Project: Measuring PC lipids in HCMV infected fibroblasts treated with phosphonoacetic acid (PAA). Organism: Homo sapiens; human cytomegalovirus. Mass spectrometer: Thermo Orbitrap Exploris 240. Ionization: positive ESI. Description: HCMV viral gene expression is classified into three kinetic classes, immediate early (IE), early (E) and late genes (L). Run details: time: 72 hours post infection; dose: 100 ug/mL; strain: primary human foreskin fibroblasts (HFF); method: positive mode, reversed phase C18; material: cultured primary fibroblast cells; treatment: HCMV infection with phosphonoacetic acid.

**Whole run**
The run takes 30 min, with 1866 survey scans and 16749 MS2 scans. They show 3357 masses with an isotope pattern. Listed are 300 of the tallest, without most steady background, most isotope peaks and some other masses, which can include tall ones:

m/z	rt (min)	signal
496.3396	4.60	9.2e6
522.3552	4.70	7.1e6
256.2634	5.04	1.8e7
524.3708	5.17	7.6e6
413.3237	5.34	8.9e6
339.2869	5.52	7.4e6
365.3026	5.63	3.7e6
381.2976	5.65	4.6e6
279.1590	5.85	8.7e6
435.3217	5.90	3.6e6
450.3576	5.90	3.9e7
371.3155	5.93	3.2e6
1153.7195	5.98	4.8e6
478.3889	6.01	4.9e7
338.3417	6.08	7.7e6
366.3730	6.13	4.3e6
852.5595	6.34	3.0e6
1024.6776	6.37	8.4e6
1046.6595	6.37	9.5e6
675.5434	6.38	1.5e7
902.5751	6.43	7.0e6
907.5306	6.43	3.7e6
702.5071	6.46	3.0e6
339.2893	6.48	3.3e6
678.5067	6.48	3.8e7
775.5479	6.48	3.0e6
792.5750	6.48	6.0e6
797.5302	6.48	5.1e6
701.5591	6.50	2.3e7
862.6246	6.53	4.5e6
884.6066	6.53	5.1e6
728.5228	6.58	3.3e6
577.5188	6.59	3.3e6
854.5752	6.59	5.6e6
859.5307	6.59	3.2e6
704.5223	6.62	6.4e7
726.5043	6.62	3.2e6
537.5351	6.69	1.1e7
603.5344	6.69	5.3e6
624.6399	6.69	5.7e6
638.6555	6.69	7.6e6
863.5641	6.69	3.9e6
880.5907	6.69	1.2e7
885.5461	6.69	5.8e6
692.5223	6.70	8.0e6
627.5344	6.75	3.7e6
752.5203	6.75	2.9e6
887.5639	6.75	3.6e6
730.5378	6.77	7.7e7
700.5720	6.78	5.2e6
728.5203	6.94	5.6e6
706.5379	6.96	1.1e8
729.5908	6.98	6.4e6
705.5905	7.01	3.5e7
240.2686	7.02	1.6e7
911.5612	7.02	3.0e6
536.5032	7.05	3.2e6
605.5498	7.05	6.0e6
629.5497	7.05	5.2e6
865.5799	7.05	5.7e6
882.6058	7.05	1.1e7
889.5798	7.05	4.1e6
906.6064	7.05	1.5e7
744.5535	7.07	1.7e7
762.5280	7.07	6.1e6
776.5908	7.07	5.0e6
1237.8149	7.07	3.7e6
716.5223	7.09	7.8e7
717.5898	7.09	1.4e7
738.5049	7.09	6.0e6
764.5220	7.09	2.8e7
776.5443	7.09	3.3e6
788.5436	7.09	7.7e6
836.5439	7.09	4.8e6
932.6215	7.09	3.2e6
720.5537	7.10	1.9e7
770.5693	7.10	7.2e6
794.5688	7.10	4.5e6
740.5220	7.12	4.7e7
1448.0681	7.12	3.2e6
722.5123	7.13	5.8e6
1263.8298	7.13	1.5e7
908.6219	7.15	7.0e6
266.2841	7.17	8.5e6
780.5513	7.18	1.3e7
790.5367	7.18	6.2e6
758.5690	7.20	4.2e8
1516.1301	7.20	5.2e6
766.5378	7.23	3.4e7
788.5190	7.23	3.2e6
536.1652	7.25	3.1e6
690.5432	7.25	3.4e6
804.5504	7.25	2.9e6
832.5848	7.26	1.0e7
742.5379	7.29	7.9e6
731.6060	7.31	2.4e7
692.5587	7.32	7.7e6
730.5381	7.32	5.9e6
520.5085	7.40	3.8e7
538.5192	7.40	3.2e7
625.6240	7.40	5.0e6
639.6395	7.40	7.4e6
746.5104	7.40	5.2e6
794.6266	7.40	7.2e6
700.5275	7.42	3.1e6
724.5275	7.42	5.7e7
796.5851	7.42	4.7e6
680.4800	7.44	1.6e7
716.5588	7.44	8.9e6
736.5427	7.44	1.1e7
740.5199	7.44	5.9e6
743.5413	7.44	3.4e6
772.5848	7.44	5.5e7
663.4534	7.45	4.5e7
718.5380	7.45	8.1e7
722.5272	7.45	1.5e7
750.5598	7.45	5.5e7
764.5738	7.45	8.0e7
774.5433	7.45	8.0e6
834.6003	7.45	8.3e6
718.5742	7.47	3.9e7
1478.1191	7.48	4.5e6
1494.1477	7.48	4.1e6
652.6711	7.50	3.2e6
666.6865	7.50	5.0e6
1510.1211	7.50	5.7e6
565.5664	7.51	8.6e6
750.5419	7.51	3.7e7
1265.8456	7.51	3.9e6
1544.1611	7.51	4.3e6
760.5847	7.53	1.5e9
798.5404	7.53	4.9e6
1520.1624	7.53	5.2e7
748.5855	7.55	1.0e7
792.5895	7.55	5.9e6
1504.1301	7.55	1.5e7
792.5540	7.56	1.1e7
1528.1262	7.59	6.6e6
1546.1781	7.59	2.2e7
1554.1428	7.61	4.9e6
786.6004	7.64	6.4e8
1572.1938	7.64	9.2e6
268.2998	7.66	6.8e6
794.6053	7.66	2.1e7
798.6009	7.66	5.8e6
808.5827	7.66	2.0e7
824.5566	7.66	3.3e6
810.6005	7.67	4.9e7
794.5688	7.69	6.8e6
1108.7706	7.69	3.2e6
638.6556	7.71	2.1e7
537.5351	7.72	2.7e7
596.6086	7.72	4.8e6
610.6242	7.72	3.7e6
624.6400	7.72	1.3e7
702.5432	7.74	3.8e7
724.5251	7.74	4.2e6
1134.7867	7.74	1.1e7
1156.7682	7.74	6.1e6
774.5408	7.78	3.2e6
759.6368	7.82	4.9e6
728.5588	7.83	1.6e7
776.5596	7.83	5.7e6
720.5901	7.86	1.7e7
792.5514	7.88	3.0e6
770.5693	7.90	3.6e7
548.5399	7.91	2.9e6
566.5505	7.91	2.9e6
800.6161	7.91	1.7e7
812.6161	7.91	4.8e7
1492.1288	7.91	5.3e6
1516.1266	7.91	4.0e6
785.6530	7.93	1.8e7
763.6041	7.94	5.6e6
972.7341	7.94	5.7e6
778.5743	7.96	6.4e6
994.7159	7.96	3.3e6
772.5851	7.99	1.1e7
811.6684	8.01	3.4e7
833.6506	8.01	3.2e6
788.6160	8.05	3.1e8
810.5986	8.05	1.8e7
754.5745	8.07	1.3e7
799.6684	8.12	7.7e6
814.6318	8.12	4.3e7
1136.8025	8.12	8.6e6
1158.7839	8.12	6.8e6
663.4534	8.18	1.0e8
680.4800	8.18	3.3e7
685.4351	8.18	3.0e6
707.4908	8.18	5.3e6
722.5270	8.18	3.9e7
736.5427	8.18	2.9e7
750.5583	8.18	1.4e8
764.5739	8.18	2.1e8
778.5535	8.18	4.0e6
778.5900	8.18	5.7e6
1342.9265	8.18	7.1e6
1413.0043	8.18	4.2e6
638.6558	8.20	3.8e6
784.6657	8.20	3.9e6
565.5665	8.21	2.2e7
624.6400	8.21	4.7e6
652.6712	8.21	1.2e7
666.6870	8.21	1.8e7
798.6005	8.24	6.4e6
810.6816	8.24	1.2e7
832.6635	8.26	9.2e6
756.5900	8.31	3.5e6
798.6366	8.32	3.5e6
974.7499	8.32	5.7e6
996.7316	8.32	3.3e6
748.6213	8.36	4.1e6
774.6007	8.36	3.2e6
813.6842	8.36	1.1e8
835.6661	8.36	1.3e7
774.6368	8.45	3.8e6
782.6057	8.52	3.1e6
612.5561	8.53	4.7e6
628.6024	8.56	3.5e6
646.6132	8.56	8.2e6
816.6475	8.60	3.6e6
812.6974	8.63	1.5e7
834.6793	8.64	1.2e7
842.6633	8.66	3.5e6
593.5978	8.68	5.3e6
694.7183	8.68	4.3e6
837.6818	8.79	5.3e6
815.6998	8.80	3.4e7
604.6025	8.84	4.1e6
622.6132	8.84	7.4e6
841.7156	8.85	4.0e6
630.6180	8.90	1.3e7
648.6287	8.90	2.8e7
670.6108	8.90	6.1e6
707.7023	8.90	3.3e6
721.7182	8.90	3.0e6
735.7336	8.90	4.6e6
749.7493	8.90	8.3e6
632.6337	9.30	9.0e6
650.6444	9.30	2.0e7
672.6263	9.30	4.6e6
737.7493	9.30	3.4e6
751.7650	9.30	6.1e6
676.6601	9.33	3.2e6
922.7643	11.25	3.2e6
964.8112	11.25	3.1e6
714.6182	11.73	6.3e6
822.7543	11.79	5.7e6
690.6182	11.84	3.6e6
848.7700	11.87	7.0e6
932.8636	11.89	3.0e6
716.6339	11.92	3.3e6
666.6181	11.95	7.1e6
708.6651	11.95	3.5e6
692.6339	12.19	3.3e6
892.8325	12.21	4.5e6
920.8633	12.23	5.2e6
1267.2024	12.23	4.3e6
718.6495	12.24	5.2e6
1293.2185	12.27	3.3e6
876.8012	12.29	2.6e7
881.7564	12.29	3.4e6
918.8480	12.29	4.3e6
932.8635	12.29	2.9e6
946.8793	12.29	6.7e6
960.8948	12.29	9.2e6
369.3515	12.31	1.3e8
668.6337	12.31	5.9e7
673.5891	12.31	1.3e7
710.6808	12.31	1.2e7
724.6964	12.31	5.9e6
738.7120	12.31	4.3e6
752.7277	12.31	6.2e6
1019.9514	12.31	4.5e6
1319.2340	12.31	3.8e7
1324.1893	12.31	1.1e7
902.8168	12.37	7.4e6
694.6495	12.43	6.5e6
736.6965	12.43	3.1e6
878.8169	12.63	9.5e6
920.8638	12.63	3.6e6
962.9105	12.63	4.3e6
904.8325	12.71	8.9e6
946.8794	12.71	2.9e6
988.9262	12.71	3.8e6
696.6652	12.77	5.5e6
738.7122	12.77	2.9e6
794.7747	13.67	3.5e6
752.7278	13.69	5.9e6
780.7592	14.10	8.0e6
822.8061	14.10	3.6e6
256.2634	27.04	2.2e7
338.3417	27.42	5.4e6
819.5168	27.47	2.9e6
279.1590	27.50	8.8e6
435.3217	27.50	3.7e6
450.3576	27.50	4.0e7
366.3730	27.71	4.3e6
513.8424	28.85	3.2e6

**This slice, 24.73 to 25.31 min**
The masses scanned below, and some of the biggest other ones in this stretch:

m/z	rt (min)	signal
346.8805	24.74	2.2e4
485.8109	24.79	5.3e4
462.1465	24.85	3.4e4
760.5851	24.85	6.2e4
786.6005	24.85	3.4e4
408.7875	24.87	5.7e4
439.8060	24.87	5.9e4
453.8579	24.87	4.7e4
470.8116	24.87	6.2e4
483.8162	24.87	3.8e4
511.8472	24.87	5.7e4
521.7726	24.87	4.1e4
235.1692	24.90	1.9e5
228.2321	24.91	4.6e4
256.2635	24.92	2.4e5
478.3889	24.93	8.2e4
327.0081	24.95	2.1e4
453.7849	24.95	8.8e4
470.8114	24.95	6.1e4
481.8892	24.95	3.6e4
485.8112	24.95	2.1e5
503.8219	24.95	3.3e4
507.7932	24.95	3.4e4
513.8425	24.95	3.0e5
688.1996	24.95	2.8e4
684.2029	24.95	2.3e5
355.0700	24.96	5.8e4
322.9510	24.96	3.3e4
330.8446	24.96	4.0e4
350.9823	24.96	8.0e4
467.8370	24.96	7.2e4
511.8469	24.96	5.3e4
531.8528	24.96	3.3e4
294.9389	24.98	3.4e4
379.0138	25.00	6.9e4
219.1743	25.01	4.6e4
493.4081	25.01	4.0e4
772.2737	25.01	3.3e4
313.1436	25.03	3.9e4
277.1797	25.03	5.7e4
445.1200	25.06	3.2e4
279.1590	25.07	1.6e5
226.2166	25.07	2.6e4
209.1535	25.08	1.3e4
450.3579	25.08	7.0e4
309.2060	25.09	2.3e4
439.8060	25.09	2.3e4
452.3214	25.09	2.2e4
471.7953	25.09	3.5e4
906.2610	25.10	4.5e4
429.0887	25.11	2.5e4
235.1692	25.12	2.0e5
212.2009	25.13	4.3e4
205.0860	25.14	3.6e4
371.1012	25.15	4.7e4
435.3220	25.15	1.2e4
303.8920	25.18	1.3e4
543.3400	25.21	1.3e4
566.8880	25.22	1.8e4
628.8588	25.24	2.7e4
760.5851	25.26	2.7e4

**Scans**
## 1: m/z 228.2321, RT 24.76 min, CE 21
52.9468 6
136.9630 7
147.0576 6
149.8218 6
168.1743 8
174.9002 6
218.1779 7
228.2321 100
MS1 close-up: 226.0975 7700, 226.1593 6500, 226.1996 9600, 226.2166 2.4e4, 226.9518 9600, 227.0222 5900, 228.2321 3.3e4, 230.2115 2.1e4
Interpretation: Ion formula probably C14H30NO+.

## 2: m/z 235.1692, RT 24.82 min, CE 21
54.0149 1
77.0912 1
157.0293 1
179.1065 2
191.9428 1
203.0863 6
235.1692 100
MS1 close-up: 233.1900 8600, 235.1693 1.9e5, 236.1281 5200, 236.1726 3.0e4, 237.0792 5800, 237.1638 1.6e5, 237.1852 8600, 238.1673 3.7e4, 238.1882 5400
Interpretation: Ion formula probably C15H23O2+. This scan alone may not settle the call.

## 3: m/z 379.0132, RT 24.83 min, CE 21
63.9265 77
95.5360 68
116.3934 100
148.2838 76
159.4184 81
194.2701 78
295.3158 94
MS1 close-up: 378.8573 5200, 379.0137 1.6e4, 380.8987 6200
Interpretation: Reads as inorganic or metal-containing ion. This scan alone may not settle the call. Confidence 0.78.

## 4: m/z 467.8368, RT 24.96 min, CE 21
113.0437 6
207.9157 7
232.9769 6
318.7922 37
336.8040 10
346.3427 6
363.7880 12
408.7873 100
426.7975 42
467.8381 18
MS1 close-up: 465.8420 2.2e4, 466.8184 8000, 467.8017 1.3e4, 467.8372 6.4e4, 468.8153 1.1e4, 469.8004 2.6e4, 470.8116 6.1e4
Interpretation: Reads as inorganic or metal-containing ion. Confidence 0.80.

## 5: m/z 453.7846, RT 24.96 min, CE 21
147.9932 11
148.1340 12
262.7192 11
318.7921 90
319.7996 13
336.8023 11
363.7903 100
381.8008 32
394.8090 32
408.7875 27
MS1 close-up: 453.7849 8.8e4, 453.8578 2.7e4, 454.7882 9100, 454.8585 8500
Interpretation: Reads as inorganic or metal-containing ion. Confidence 0.80.

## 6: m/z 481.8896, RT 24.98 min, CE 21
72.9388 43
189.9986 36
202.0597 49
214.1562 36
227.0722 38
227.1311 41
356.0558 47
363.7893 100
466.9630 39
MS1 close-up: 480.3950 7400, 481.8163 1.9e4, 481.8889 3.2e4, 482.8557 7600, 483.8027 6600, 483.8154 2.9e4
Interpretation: Reads as inorganic or metal-containing ion. This scan alone may not settle the call. Confidence 0.78.

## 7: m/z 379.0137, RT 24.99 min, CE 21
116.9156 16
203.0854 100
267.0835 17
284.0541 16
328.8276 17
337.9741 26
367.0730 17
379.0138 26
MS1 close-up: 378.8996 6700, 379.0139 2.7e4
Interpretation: Reads as inorganic or metal-containing ion. This scan alone may not settle the call. Confidence 0.78.

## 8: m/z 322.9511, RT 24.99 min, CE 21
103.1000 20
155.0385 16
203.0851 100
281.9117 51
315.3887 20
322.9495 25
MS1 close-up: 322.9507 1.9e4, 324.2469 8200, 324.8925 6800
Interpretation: Reads as inorganic or metal-containing ion. This scan alone may not settle the call. Confidence 0.78.

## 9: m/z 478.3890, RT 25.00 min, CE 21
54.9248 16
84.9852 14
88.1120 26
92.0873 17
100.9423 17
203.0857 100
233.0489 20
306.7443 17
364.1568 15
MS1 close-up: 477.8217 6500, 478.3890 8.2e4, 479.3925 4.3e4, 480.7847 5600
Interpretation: Ion formula probably C29H52NO4+.

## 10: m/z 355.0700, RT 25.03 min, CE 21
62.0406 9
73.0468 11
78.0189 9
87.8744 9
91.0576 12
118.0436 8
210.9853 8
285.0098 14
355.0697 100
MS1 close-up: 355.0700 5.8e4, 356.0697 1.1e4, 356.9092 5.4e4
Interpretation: Reads as siloxane background ion. This scan alone may not settle the call. Confidence 0.93.

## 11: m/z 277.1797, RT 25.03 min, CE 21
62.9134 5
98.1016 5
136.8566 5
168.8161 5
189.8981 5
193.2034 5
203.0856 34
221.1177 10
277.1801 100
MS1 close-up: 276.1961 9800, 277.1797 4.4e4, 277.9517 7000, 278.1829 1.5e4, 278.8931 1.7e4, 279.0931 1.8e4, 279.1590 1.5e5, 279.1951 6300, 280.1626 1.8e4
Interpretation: Ion formula probably C17H25O3+. This scan alone may not settle the call.

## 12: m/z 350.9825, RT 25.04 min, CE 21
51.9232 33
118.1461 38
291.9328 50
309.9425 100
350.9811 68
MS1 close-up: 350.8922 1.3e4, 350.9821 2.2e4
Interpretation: Reads as inorganic or metal-containing ion. Confidence 0.65.

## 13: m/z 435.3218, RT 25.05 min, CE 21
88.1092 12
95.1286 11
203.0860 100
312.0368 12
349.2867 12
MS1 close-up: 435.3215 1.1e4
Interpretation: Formula candidates: C25H43N2O4+, score 0.32. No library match.

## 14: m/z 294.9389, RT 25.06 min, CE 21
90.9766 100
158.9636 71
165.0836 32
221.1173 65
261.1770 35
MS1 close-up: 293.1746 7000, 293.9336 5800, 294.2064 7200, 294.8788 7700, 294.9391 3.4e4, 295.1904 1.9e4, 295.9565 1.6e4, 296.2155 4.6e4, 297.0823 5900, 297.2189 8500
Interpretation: Reads as salt cluster ion. This scan alone may not settle the call. Confidence 0.93.

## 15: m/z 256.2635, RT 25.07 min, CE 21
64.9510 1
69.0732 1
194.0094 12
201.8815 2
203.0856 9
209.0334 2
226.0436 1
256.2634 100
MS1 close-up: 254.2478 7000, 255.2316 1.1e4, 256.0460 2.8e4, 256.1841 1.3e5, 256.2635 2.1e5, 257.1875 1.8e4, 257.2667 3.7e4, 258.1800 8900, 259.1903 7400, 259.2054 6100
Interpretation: Ion formula probably C16H34NO+.

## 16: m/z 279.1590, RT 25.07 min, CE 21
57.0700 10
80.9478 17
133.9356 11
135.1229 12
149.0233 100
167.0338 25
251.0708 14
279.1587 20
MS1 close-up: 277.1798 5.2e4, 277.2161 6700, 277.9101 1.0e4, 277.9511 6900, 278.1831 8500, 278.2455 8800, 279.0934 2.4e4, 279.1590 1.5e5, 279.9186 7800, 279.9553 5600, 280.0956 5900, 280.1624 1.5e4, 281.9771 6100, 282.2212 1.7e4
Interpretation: [M+H]+ of C16H22O4; best candidate, uncertain: MEHP, CCCCC(CC)COC(=O)c1ccccc1C(=O)O. Confidence 0.64. Likely class: Benzene and substituted derivatives.
Peak formulas, by exact mass: m/z 279.1587 C16H23O4+ (precursor); m/z 167.0338 C8H7O4+ loss of C8H16; m/z 149.0233 C8H5O3+ loss of C8H18O; m/z 57.0700 C4H9+
Possible structures for C16H22O4 [M+H]+ (probability): 64% MEHP, CCCCC(CC)COC(=O)c1ccccc1C(=O)O; 4% Octyl hydrogen phthalate, CCCCCCCCOC(=O)c1ccccc1C(=O)O; 32% not listed

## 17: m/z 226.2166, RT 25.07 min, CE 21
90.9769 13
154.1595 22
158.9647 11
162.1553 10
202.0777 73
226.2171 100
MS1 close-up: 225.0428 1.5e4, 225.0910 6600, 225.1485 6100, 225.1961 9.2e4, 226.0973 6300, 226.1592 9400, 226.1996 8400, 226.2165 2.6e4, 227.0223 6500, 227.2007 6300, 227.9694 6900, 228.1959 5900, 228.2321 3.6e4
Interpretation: Ion formula probably C14H28NO+. This scan alone may not settle the call.

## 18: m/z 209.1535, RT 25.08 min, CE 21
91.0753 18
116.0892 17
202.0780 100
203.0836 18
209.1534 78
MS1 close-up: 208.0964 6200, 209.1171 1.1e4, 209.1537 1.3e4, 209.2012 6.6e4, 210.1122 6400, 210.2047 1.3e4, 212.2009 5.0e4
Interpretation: Ion formula probably C13H21O2+. The spectrum may be mixed.

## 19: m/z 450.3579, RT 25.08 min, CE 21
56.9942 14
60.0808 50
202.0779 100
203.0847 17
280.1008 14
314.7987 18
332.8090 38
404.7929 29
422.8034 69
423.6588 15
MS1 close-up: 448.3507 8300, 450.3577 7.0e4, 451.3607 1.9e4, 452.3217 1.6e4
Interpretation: Ion formula probably C27H48NO4+. Some main peaks are unassigned, so the spectrum may be mixed.

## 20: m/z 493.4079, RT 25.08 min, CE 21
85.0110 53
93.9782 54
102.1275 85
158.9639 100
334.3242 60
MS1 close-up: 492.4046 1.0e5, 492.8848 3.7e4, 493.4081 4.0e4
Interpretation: Ion formula probably C30H54NO4+. The selected precursor is its M+1 isotope peak.

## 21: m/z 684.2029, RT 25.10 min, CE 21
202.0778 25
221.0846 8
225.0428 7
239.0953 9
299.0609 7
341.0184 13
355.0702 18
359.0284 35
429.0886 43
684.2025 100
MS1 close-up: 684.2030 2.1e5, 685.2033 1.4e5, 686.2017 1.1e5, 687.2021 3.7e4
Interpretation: Reads as siloxane background ion. Confidence 0.95.

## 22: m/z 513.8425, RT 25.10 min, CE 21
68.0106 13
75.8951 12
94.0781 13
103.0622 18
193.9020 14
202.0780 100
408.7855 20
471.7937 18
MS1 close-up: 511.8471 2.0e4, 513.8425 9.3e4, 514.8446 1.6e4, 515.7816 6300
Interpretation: Reads as inorganic or metal-containing ion. This scan alone may not settle the call. Confidence 0.78.

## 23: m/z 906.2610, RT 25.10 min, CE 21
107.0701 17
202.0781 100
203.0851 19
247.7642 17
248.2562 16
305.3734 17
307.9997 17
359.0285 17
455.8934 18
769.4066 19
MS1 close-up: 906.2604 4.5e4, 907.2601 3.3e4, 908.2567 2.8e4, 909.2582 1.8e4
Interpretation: Reads as siloxane background ion. This scan alone may not settle the call. Confidence 0.93.

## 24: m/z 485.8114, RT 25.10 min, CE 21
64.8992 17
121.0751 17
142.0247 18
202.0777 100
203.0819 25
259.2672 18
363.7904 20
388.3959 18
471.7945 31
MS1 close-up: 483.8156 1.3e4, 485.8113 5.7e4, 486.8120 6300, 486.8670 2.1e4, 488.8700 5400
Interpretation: Reads as inorganic or metal-containing ion. This scan alone may not settle the call. Confidence 0.78.

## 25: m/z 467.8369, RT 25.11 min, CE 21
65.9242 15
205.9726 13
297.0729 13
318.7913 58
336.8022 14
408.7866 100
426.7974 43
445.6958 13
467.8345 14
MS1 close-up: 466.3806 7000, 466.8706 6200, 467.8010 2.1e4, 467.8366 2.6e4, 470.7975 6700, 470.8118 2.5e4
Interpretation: Reads as inorganic or metal-containing ion. Confidence 0.80.

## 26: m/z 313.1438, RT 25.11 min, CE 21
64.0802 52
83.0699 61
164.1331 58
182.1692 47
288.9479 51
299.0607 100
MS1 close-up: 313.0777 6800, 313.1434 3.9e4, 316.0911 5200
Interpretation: Ion formula probably C19H21O4+. This scan alone may not settle the call. Some main peaks are unassigned, so the spectrum may be mixed.

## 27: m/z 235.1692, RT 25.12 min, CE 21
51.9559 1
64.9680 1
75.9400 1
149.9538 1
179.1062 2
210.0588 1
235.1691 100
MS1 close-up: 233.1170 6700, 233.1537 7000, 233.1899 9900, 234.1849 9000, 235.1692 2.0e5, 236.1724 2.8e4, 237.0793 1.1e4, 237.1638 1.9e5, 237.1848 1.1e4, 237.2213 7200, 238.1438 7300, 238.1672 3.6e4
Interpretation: Ion formula probably C15H23O2+.

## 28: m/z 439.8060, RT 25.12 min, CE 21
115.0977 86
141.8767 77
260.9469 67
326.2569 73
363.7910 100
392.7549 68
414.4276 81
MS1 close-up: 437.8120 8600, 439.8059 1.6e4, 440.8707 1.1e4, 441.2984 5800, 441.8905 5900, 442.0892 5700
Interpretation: Reads as inorganic or metal-containing ion. This scan alone may not settle the call. Confidence 0.78.

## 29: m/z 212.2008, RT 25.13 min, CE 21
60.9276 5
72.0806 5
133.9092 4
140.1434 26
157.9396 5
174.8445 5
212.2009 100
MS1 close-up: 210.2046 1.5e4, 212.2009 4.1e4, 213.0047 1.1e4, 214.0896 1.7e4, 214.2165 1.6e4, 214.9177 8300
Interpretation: Ion formula probably C13H26NO+. Confidence 0.87.
Peak formulas, by exact mass: m/z 212.2009 C13H26NO+ (precursor); m/z 140.1434 C9H18N+ loss of C4H8O; m/z 72.0806 C4H10N+ loss of C9H16O

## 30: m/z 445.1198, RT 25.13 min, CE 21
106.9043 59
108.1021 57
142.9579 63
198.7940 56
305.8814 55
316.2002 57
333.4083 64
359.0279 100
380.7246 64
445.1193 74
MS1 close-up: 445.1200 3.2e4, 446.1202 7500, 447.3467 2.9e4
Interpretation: Reads as siloxane background ion. This scan alone may not settle the call. Confidence 0.93.

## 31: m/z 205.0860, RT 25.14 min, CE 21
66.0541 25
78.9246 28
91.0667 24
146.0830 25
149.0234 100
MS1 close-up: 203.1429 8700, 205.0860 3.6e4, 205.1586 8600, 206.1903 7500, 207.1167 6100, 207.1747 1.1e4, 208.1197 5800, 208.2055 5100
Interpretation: Ion formula probably C12H13O3+.

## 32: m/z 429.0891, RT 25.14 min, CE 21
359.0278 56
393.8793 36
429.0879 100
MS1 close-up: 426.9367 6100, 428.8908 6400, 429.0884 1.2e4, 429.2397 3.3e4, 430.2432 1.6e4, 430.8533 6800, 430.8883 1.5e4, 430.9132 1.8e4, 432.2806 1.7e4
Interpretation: Reads as siloxane background ion. This scan alone may not settle the call. Confidence 0.93. The spectrum may be mixed.

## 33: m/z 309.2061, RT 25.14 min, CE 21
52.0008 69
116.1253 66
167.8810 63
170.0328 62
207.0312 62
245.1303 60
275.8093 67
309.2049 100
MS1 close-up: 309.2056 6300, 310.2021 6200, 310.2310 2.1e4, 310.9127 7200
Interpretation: Ion formula probably C18H29O4+. This scan alone may not settle the call. Some main peaks are unassigned, so the spectrum may be mixed.

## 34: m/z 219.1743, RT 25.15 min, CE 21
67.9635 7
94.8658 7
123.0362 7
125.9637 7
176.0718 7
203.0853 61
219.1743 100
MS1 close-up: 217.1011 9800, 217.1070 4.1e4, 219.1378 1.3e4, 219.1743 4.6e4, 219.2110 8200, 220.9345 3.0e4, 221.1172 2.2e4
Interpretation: Ion formula probably C15H23O+. This scan alone may not settle the call.

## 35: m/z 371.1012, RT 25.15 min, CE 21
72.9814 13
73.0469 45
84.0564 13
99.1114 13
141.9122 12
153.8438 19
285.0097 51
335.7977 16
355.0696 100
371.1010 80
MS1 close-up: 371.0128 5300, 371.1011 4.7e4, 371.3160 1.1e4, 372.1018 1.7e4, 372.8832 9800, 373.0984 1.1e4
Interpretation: Reads as siloxane background ion. Confidence 0.95.

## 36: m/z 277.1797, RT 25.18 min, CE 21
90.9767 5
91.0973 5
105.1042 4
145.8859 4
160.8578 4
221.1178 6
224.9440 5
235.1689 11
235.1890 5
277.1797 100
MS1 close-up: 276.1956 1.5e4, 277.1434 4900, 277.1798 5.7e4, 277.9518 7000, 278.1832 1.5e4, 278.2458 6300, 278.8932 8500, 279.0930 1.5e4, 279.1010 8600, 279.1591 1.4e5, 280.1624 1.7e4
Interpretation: Ion formula probably C17H25O3+.

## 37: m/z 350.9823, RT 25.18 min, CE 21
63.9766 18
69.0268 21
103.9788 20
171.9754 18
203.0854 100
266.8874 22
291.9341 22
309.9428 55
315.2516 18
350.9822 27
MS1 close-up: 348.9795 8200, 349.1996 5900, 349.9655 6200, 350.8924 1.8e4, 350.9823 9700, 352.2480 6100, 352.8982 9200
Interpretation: Reads as inorganic or metal-containing ion. This scan alone may not settle the call. Confidence 0.78. The spectrum may be mixed.

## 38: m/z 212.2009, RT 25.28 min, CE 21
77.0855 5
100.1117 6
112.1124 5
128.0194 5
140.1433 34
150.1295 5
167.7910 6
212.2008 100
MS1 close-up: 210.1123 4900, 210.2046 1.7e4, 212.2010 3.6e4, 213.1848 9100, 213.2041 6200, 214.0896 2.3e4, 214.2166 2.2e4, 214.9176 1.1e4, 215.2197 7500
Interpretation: The ion is C13H26NO+. Confidence 0.90.
Peak formulas, by exact mass: m/z 212.2008 C13H26NO+ (precursor); m/z 140.1433 C9H18N+ loss of C4H8O; m/z 112.1124 C7H14N+ loss of C6H12O; m/z 100.1117 C6H14N+ loss of C7H12O

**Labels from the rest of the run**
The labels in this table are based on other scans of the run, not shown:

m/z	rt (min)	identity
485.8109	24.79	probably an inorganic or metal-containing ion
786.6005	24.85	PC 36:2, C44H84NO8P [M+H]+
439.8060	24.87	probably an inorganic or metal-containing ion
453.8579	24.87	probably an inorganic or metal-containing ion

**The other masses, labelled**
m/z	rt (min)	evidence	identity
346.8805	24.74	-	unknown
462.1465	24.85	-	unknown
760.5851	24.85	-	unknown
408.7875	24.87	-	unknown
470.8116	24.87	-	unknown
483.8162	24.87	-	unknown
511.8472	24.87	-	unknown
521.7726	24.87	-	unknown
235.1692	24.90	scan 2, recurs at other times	tentatively C15H23O2+ (perhaps background, or a peak's tail)
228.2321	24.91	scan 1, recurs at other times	tentatively C14H30NO+ (perhaps background, or a peak's tail)
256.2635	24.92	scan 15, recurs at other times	tentatively C16H34NO+ (perhaps background, or a peak's tail)
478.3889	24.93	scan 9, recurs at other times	tentatively C29H52NO4+ (perhaps background, or a peak's tail)
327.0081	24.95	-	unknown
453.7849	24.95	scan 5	probably an inorganic or metal-containing ion
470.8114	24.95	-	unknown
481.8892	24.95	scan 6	probably an inorganic or metal-containing ion
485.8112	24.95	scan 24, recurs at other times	probably an inorganic or metal-containing ion (perhaps background, or a peak's tail)
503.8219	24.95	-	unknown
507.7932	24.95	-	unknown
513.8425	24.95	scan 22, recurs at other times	probably an inorganic or metal-containing ion (perhaps background, or a peak's tail)
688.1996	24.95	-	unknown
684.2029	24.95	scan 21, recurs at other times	probably a siloxane background ion (perhaps background, or a peak's tail)
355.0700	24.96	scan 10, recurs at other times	probably a siloxane background ion (perhaps background, or a peak's tail)
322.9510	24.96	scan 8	probably an inorganic or metal-containing ion
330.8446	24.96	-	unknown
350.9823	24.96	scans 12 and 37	probably an inorganic or metal-containing ion
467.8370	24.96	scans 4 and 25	probably an inorganic or metal-containing ion
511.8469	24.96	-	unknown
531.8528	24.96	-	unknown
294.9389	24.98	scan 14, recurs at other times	probably a salt cluster ion (perhaps background, or a peak's tail)
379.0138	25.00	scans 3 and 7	probably an inorganic or metal-containing ion
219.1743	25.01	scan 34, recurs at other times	tentatively C15H23O+ (perhaps background, or a peak's tail)
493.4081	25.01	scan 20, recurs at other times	perhaps an isotope peak of C30H54NO4+ (perhaps background, or a peak's tail)
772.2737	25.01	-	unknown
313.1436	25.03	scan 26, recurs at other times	tentatively C19H21O4+ (the spectrum may be mixed) (perhaps background, or a peak's tail)
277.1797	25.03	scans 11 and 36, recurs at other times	tentatively C17H25O3+ (perhaps background, or a peak's tail)
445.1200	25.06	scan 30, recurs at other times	probably a siloxane background ion (perhaps background, or a peak's tail)
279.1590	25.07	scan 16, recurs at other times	tentatively MEHP, C16H22O4 [M+H]+, usually a lab contaminant (perhaps background, or a peak's tail)
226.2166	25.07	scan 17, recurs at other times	tentatively C14H28NO+ (perhaps background, or a peak's tail)
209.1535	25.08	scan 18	tentatively C13H21O2+ (the spectrum may be mixed)
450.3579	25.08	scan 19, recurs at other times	tentatively C27H48NO4+ (the spectrum may be mixed) (perhaps background, or a peak's tail)
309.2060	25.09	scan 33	tentatively C18H29O4+ (the spectrum may be mixed)
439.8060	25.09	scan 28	probably an inorganic or metal-containing ion
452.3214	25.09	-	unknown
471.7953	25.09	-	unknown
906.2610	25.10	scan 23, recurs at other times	probably a siloxane background ion (perhaps background, or a peak's tail)
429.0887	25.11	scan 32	probably a siloxane background ion
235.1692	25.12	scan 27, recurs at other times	tentatively C15H23O2+ (perhaps background, or a peak's tail)
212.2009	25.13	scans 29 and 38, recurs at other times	tentatively C13H26NO+ (perhaps background, or a peak's tail)
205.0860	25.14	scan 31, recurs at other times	tentatively C12H13O3+ (perhaps background, or a peak's tail)
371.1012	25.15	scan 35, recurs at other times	probably a siloxane background ion (perhaps background, or a peak's tail)
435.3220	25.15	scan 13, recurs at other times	unknown (perhaps background, or a peak's tail)
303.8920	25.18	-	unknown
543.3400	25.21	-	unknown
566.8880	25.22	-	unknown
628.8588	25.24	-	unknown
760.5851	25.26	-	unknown